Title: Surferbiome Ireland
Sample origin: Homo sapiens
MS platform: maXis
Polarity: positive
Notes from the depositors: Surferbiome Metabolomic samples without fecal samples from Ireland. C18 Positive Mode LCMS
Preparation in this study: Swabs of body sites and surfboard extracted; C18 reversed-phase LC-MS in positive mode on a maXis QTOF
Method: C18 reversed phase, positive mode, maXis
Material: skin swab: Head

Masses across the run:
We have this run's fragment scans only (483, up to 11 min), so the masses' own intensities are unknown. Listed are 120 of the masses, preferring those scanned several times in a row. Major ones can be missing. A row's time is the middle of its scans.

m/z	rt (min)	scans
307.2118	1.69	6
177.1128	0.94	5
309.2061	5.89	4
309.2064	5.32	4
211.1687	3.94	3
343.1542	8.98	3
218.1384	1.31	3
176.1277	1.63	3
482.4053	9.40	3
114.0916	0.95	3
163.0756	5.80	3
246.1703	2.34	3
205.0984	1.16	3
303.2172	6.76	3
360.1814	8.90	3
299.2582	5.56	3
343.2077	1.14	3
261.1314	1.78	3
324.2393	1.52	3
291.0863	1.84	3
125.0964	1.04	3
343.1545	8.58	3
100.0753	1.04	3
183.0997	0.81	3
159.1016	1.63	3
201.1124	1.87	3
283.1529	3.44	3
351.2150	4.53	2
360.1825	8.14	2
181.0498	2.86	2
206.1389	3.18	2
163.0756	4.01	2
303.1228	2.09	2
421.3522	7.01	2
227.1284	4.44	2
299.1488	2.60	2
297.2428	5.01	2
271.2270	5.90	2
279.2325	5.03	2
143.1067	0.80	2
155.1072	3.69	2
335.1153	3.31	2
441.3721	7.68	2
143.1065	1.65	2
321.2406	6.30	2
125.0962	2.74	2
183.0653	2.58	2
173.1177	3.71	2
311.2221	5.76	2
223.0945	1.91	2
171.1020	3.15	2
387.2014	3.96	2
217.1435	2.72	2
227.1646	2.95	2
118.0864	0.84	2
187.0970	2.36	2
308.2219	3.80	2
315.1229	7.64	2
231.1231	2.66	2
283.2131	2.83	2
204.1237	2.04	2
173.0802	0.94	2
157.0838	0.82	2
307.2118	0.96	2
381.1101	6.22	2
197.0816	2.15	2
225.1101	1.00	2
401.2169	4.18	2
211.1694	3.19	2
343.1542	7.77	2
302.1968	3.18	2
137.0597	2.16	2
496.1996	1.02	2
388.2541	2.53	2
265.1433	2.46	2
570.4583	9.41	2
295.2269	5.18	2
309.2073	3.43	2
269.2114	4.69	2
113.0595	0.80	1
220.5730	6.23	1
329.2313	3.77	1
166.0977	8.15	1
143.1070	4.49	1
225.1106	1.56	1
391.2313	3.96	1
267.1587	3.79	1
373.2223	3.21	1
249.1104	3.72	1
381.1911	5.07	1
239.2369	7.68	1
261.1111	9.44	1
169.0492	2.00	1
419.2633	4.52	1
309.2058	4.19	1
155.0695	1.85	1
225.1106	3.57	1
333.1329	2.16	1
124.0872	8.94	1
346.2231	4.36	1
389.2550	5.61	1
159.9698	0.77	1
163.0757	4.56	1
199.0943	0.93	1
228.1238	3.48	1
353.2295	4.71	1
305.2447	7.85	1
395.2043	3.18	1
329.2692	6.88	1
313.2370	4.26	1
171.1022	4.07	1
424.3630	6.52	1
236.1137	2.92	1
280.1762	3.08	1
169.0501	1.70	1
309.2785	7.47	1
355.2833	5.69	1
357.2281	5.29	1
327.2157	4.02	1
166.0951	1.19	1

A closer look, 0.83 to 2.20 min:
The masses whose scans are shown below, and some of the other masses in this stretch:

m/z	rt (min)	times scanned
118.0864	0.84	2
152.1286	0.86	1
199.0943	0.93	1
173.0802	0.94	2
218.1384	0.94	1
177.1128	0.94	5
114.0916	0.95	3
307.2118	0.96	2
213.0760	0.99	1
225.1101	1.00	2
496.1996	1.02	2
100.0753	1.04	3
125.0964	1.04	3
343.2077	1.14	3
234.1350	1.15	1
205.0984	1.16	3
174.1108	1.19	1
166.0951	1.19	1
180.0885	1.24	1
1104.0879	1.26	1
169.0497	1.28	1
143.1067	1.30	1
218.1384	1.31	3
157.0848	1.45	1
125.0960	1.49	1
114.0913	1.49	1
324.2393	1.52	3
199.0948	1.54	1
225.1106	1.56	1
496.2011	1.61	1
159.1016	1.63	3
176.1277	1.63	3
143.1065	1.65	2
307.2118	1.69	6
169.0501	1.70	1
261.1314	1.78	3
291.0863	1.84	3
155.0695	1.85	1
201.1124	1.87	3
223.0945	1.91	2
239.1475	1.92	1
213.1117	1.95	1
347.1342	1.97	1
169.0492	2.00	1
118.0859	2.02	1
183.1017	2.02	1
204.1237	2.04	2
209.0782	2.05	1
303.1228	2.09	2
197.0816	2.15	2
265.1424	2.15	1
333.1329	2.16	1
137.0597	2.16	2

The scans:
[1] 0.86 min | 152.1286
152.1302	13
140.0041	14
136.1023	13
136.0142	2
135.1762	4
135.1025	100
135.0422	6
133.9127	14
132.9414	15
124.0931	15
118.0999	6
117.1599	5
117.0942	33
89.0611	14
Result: Ion formula probably C6H18NO3+. This scan alone may not settle the call.

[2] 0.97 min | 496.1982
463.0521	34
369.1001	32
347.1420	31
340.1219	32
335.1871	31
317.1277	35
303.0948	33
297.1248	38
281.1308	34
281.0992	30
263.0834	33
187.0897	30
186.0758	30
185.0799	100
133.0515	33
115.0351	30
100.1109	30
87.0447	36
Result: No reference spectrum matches. No confident formula. Small ions: 87.0447 C4H7O2+.

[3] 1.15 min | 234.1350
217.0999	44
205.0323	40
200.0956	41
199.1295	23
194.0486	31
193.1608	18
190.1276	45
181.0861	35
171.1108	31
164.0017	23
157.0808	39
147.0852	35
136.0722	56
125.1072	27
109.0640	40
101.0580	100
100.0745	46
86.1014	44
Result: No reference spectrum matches. No confident formula. Small ions: 125.1072 C7H13N2+.

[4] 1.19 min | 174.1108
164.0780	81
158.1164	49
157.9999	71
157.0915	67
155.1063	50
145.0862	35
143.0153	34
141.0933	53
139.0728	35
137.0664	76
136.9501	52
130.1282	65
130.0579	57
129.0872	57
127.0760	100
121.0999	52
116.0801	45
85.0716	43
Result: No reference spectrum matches. No confident formula. Precursor loses H2O + NH3 to 139.0728. Small ions: 145.0862 C7H13O3+.

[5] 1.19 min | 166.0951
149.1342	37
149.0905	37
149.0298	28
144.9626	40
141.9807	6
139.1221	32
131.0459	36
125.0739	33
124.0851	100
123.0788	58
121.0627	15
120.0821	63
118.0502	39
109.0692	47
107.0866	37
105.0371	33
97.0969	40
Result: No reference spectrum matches. No confident formula. Precursor loses C2H2O to 124.0851.

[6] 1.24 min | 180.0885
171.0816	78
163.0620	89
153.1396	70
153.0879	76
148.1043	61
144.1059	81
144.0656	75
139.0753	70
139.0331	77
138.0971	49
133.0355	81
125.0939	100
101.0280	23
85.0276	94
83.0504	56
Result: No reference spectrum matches. No confident formula. Precursor loses NH3 to 163.0620.

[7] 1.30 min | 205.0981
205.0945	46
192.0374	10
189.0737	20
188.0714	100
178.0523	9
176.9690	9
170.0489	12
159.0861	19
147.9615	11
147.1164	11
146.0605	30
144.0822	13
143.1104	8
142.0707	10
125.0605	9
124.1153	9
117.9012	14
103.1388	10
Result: C11H13N2O2+; most likely C11H12N2O2 as [M+H]+. No structure assigned.
Assigned peaks: 188.0714 C11H10NO2+ loss of NH3; 146.0605 C9H8NO+ loss of C2H5NO; 125.0605 C7H9O2+ loss of C4H4N2
Chance of each structure for C11H12N2O2 [M+H]+: Tryptophan, NC(Cc1c[nH]c2ccccc12)C(=O)O, p=30%; none of these, p=70%

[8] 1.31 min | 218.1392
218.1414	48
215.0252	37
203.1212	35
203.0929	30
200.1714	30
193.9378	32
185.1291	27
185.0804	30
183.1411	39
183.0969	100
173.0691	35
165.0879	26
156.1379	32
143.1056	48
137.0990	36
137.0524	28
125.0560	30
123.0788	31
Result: Ion formula probably C10H20NO4+. Much of the strong signal is not assigned to this ion.

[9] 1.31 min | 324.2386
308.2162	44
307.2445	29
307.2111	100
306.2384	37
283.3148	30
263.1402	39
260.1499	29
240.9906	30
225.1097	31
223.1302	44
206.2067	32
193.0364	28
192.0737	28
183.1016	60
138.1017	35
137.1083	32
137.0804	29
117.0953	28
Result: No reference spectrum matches. No confident formula. Precursor loses NH3 to 307.2111. Small ions: 137.1083 C8H13N2+.

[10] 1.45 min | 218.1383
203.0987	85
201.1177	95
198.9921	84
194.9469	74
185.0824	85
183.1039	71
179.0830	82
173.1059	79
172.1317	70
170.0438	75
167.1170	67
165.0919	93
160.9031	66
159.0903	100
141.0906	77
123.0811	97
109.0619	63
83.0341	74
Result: Ion formula probably C10H20NO4+. Much of the strong signal is not assigned to this ion.

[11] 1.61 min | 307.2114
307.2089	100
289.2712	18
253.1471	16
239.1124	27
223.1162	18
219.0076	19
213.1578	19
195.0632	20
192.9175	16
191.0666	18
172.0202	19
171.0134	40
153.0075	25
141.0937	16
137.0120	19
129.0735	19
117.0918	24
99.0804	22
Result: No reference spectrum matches. No confident formula. Small ions: 117.0918 C6H13O2+.

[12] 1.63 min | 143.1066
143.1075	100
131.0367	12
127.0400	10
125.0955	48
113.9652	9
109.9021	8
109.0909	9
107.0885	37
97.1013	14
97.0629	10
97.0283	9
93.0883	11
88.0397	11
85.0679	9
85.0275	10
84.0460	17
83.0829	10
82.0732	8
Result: The ion is C8H15O2+.

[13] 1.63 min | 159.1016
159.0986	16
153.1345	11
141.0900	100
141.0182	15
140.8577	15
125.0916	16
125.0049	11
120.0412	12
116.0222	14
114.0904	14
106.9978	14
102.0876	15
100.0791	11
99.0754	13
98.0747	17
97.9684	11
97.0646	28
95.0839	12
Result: The ion is C8H15O3+. Much of the strong signal is not assigned to this ion.

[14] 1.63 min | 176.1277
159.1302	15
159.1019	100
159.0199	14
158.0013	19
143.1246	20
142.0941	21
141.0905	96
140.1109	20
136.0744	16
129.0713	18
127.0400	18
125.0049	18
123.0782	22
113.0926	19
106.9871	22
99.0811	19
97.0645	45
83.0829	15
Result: The ion is C8H18NO3+. Much of the strong signal is not assigned to this ion.

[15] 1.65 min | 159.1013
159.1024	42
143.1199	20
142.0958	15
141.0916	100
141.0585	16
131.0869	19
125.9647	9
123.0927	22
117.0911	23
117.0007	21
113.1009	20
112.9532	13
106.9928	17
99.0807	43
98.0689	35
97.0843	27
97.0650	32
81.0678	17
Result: Ion formula probably C8H15O3+.

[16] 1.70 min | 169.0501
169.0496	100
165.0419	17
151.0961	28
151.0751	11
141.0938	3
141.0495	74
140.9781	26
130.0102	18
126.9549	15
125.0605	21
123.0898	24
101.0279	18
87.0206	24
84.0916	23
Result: The ion is C8H9O4+. This scan alone may not settle the call.

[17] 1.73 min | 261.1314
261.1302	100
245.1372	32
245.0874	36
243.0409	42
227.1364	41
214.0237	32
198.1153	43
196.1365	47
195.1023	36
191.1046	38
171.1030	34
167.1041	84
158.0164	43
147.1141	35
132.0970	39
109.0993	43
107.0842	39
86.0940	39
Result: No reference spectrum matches. No confident formula.

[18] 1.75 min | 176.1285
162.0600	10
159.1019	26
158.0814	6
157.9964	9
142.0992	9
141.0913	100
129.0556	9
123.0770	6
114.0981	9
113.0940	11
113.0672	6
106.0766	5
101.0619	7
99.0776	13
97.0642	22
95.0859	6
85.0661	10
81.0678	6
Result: C8H18NO3+; most likely C8H14O3 as [M+NH4]+. No structure assigned. This scan alone may not settle the call.
Assigned peaks: 159.1019 C8H15O3+ loss of NH3; 141.0913 C8H13O2+ loss of H2O + NH3; 97.0642 C6H9O+; 95.0859 C7H11+

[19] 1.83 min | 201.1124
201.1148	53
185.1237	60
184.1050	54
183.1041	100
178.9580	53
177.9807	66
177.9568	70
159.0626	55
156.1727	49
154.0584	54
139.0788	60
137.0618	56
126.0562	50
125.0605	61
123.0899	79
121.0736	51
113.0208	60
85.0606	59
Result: Ion formula probably C10H17O4+. Much of the strong signal is not assigned to this ion.

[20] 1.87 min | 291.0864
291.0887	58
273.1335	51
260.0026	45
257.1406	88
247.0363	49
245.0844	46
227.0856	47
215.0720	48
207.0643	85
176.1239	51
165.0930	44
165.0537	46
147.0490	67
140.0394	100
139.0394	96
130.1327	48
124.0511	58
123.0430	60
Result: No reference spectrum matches. No confident formula. Small ions: 139.0394 C7H7O3+.

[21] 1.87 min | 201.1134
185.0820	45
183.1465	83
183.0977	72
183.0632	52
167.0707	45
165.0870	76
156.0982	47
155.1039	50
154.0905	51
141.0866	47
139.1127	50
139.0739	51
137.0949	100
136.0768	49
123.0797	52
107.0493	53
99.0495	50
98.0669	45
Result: Ion formula probably C10H17O4+. Much of the strong signal is not assigned to this ion.

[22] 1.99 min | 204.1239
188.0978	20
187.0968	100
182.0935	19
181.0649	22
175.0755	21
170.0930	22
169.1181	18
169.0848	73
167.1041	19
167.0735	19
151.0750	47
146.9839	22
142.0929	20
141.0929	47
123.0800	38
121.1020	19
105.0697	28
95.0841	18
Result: The ion is C9H18NO4+.

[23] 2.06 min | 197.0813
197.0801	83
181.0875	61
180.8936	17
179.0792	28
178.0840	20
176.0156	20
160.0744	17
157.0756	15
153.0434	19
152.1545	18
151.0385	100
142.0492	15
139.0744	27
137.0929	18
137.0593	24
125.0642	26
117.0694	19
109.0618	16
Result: C10H13O4+; most likely C10H12O4 as [M+H]+. No structure assigned.

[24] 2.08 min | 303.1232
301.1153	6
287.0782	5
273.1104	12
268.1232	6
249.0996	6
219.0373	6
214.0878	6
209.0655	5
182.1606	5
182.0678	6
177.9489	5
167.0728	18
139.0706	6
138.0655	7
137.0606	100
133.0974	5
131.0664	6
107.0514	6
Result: C17H19O5+; most likely C17H18O5 as [M+H]+. No structure assigned.
Assigned peaks: 273.1104 C16H17O4+ loss of CH2O; 137.0606 C8H9O2+

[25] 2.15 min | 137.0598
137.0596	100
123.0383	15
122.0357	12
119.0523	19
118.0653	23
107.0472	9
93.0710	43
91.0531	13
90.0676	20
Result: The ion is C8H9O2+. This scan alone may not settle the call.

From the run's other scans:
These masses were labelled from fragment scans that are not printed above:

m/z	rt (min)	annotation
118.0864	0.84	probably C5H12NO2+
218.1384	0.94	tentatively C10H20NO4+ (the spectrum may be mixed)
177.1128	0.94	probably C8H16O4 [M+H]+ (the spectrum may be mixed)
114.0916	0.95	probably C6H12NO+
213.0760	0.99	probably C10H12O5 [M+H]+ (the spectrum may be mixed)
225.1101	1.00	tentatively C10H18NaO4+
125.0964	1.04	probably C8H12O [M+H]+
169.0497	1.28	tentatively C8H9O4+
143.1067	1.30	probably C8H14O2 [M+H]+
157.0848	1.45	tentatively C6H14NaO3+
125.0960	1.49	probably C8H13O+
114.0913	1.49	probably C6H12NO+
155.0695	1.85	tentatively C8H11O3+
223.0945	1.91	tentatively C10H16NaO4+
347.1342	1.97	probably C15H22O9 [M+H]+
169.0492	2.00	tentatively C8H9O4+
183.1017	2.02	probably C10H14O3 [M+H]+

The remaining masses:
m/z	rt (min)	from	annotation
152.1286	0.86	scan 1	tentatively C6H18NO3+
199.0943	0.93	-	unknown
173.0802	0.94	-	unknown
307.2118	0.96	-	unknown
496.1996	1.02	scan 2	unknown
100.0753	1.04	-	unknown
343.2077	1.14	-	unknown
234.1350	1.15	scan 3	unknown
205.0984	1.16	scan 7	probably C11H12N2O2 [M+H]+
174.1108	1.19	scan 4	unknown
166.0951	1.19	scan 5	unknown
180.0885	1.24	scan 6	unknown
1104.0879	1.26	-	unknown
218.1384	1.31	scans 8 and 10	tentatively C10H20NO4+ (the spectrum may be mixed)
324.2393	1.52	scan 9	unknown
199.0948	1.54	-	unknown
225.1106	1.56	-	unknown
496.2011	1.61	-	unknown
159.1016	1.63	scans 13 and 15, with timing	probably [M+H]+ of the molecule that gives 176.1277 (C8H14O3)
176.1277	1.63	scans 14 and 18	probably C8H14O3 [M+NH4]+
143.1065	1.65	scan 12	probably C8H15O2+
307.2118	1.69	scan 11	unknown
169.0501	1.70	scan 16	probably C8H9O4+
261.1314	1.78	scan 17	unknown
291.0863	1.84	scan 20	unknown
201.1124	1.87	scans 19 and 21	tentatively C10H17O4+ (the spectrum may be mixed)
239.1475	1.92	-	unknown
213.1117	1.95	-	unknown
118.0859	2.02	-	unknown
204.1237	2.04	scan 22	probably C9H18NO4+
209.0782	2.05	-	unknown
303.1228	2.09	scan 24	probably C17H18O5 [M+H]+
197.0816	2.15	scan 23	probably C10H12O4 [M+H]+
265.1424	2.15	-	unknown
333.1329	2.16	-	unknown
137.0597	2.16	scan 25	probably C8H9O2+

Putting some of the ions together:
- At 1.63 min, 2 masses probably come from one molecule, C8H14O3: 176.1277 [M+NH4]+ and 159.1016 [M+H]+.